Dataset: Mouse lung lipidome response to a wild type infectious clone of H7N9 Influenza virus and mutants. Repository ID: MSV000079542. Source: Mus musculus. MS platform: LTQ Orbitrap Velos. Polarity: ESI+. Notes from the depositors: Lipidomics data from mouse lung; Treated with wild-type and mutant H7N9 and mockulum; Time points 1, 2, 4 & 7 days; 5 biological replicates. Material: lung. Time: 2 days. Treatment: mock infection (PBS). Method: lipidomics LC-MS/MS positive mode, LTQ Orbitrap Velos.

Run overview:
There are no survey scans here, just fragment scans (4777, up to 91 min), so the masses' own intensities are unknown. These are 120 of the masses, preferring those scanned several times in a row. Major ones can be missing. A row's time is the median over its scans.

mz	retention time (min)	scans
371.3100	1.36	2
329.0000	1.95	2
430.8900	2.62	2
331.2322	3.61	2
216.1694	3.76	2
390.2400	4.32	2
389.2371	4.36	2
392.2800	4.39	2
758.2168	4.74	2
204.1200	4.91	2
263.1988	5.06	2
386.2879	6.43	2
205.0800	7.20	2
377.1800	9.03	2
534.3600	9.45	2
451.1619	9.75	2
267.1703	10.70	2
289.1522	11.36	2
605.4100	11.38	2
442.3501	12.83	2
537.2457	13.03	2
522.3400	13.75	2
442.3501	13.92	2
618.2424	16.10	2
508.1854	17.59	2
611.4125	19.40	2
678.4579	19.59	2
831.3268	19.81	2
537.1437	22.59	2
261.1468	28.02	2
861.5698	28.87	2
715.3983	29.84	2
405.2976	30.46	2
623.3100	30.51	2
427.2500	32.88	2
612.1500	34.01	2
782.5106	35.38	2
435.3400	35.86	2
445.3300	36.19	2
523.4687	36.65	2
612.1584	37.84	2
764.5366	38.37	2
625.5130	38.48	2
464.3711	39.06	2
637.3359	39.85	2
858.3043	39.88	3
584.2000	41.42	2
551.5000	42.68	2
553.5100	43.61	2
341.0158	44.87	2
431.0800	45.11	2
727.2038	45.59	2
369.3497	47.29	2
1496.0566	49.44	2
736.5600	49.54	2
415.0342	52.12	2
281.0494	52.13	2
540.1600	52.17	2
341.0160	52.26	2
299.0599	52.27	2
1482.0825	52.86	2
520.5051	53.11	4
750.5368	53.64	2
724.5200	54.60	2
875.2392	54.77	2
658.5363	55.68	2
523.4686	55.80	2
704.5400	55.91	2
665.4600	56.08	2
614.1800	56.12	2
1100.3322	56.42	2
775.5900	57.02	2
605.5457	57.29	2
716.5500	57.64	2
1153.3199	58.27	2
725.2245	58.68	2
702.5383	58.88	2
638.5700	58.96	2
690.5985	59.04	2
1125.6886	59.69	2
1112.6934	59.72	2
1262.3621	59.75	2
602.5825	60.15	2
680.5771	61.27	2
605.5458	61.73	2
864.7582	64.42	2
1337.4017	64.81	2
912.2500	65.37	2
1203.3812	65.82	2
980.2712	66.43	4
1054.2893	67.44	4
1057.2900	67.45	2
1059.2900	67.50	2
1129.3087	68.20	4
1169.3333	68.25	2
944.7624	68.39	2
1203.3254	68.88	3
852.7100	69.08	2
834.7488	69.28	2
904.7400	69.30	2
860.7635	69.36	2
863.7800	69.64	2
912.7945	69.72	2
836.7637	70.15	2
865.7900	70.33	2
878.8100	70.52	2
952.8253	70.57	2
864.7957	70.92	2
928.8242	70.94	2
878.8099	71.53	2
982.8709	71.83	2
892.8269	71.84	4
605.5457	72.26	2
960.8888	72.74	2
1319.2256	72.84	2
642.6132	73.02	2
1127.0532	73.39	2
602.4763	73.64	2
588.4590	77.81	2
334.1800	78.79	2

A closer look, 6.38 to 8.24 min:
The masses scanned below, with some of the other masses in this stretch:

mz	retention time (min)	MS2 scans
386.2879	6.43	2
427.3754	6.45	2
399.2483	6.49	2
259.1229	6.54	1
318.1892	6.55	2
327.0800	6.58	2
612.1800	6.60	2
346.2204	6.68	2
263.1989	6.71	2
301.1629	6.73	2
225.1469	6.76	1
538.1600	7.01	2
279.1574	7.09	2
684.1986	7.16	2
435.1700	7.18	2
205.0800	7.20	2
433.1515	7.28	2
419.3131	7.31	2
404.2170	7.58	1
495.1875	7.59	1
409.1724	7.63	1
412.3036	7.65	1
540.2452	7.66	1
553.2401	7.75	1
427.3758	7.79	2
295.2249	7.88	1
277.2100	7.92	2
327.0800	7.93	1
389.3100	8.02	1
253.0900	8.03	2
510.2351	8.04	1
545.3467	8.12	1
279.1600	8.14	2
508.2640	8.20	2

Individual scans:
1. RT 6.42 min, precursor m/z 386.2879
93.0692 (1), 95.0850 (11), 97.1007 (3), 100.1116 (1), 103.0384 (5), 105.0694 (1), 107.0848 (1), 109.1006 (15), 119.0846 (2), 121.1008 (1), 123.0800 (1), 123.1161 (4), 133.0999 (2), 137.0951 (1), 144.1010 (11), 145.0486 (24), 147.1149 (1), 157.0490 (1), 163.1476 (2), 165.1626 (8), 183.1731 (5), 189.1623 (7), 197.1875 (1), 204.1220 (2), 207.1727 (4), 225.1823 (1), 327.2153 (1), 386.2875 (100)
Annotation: Probably CAR 14:1;O, C21H39NO5, as [M+H]+.

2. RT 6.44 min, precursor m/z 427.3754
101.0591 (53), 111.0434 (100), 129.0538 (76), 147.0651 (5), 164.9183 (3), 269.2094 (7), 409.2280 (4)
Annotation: Ion C26H51O4+, likely [M+H]+ of C26H50O4; structure open.
Structure candidates for C26H50O4 [M+H]+, most likely first: bis(8-methylnonyl) hexanedioate, CC(C)CCCCCCCOC(=O)CCCCC(=O)OCCCCCCCC(C)C, p=0.21 | didecyl hexanedioate, CCCCCCCCCCOC(=O)CCCCC(=O)OCCCCCCCCCC, p=0.08 | bis(5-methyl-2-propan-2-ylhexyl) hexanedioate, CC(C)CCC(COC(=O)CCCCC(=O)OCC(CCC(C)C)C(C)C)C(C)C, p=0.03 | other, p=0.68

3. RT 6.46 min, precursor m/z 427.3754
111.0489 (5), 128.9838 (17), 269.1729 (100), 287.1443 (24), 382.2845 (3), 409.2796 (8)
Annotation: Ion formula C26H51O4+; adduct and structure open. This scan alone may not settle the call. Much of the strong signal is not assigned to this ion.

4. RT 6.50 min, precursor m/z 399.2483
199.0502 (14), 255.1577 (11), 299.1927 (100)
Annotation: Ion formula C18H40O7P+; adduct and structure open. This scan alone may not settle the call. Much of the strong signal is not assigned to this ion.

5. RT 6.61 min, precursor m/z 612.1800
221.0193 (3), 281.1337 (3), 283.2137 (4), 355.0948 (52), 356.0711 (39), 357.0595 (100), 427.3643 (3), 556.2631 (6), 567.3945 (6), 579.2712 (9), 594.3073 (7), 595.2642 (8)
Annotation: Likely siloxane background ion. This scan alone may not settle the call.

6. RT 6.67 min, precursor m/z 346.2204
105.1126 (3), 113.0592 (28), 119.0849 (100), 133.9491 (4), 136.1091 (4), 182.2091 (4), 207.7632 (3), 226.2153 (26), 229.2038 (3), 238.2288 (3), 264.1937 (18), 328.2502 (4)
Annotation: Ranked ion formulas (unconfirmed): C17H32NO6+, score 0.63. Under C17H32NO6+: assigned ions: 226.2153 C14H28NO+, 119.0849 C9H11+, 113.0592 C6H9O2+.

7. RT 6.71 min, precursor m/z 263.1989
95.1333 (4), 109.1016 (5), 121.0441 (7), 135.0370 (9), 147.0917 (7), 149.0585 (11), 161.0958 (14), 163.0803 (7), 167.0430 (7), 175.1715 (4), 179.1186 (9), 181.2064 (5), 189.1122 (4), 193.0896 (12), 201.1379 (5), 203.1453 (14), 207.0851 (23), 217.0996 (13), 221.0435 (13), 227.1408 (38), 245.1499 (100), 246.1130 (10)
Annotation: Ion formula C17H27O2+; adduct and structure open. This scan alone may not settle the call. Much of the strong signal is not assigned to this ion.

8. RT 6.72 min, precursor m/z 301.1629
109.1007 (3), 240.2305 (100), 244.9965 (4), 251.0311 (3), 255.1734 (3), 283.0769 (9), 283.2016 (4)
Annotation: Tentative composition C15H25O6+. This spectrum alone may not be enough to confirm it. Much of the strong signal is not assigned to this ion.

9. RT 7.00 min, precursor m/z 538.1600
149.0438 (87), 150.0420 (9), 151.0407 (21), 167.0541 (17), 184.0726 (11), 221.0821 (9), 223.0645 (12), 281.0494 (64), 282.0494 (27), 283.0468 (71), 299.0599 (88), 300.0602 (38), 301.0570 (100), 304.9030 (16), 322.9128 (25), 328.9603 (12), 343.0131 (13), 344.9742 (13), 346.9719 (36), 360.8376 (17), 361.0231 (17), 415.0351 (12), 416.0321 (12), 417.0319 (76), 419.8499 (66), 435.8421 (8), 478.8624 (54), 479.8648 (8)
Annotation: Fragments with one fitting formula: 149.0438 C5H9O5+.

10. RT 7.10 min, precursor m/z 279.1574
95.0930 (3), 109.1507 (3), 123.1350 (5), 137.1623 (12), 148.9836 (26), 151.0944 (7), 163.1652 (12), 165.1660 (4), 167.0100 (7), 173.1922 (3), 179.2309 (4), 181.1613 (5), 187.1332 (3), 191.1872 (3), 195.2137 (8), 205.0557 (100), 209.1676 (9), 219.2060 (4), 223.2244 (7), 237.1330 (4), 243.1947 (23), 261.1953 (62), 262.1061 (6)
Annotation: Ion formula C16H23O4+; adduct and structure open. This scan alone may not settle the call. Much of the strong signal is not assigned to this ion.

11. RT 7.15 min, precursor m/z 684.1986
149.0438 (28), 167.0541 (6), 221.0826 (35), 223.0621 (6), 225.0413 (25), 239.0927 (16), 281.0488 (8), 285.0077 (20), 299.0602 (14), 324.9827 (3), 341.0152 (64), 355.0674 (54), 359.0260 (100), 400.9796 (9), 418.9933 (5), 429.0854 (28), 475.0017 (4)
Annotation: Likely siloxane background ion.

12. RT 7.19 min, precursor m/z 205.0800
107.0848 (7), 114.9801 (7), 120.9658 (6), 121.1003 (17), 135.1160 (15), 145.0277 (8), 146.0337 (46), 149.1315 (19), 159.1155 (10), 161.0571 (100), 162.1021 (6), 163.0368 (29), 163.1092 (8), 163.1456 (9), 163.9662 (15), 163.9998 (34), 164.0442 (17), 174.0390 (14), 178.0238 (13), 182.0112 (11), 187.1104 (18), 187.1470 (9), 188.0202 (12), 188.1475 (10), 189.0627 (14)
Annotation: Precursor loses CH5N to 174.0390. Fragments with one fitting formula: 174.0390 C6H8NO5+.

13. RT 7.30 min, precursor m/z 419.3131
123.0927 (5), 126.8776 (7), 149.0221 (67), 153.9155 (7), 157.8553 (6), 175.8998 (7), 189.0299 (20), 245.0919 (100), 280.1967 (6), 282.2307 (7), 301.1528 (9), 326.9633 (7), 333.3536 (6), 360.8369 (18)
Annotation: Tentative composition C26H43O4+. This scan alone may not settle the call. Much of the strong signal is not assigned to this ion.

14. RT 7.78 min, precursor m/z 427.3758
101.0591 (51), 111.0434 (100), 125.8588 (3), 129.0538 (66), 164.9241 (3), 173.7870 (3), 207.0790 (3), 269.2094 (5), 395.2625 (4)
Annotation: Fragment formulas: 269.2094 C16H29O3+, 129.0538 C6H9O3+, 111.0434 C6H7O2+, 101.0591 C5H9O2+. Ion C26H51O4+, likely [M+H]+ of C26H50O4; structure open. Class: Fatty Acyls.
Structure candidates for C26H50O4 [M+H]+, most likely first: bis(8-methylnonyl) hexanedioate, CC(C)CCCCCCCOC(=O)CCCCC(=O)OCCCCCCCC(C)C, p=0.21 | didecyl hexanedioate, CCCCCCCCCCOC(=O)CCCCC(=O)OCCCCCCCCCC, p=0.08 | bis(5-methyl-2-propan-2-ylhexyl) hexanedioate, CC(C)CCC(COC(=O)CCCCC(=O)OCC(CCC(C)C)C(C)C)C(C)C, p=0.03 | other, p=0.68

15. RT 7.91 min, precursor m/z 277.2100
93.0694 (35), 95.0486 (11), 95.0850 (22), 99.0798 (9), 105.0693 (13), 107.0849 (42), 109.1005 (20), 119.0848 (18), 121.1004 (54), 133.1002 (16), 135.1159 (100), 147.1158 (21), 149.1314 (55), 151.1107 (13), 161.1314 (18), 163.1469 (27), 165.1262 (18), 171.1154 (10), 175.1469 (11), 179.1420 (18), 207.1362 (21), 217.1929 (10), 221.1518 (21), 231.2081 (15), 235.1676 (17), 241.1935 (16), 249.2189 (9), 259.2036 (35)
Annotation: Fragments with one fitting formula: 99.0798 C6H11O+.

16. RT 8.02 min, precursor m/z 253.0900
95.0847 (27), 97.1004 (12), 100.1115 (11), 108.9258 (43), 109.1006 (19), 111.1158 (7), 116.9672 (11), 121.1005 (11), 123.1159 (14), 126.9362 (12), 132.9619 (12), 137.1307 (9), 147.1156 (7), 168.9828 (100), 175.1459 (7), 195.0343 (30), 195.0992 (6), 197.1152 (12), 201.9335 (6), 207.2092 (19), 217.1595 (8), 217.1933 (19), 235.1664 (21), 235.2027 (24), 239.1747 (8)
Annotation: Fragments with one fitting formula: 123.1159 C9H15+, 121.1005 C9H13+, 109.1006 C8H13+, 97.1004 C7H13+, 95.0847 C7H11+.

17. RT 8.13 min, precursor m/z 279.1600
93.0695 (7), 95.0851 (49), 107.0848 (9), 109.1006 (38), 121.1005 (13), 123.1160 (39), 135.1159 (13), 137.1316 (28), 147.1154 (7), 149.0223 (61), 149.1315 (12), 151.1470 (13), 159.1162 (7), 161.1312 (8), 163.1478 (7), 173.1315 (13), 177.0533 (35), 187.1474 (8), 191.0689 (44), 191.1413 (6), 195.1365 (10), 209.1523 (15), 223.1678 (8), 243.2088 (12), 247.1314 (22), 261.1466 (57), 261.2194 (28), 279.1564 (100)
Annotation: Fragments with one fitting formula: 173.1315 C13H17+, 137.1316 C10H17+, 123.1160 C9H15+, 109.1006 C8H13+, 95.0851 C7H11+.

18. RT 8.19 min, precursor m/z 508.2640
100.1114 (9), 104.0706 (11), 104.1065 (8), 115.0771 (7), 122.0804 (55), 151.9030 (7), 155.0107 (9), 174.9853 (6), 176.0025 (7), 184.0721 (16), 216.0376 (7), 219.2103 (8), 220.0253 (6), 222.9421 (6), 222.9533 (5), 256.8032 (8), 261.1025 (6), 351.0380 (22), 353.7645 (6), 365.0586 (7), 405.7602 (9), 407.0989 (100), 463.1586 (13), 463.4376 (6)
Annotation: Fragments with one fitting formula: 122.0804 C4H12NO3+, 104.1065 C5H14NO+, 104.0706 C4H10NO2+, 100.1114 C6H14N+.

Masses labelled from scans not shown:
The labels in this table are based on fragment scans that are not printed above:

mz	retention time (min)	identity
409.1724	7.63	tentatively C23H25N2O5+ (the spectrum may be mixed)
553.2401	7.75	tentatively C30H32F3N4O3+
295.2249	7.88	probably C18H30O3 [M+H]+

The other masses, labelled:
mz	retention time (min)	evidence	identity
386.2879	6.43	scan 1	likely CAR 14:1;O, C21H39NO5 [M+H]+
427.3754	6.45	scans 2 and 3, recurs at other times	probably C26H50O4 [M+H]+ (perhaps background, or a peak's tail)
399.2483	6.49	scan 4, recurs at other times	probably C18H40O7P+ (the spectrum may be mixed) (perhaps background, or a peak's tail)
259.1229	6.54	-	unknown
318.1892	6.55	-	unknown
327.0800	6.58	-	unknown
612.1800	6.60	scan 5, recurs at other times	probably a siloxane background ion (perhaps background, or a peak's tail)
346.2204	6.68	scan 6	unknown
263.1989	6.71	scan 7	probably C17H27O2+ (the spectrum may be mixed)
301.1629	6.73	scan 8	tentatively C15H25O6+ (the spectrum may be mixed)
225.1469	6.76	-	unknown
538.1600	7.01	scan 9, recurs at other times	unknown (perhaps background, or a peak's tail)
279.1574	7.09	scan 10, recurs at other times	probably C16H23O4+ (the spectrum may be mixed) (perhaps background, or a peak's tail)
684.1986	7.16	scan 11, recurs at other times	probably a siloxane background ion (perhaps background, or a peak's tail)
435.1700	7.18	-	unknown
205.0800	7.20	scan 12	unknown
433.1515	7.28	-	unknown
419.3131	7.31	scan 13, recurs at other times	tentatively C26H43O4+ (the spectrum may be mixed) (perhaps background, or a peak's tail)
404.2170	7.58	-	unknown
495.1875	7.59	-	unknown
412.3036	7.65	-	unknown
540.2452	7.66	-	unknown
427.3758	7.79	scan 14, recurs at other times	probably C26H50O4 [M+H]+ (perhaps background, or a peak's tail)
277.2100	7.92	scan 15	unknown
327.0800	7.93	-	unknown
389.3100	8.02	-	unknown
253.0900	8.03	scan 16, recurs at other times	unknown (perhaps background, or a peak's tail)
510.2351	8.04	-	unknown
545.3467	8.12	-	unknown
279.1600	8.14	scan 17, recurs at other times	unknown (perhaps background, or a peak's tail)
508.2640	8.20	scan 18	unknown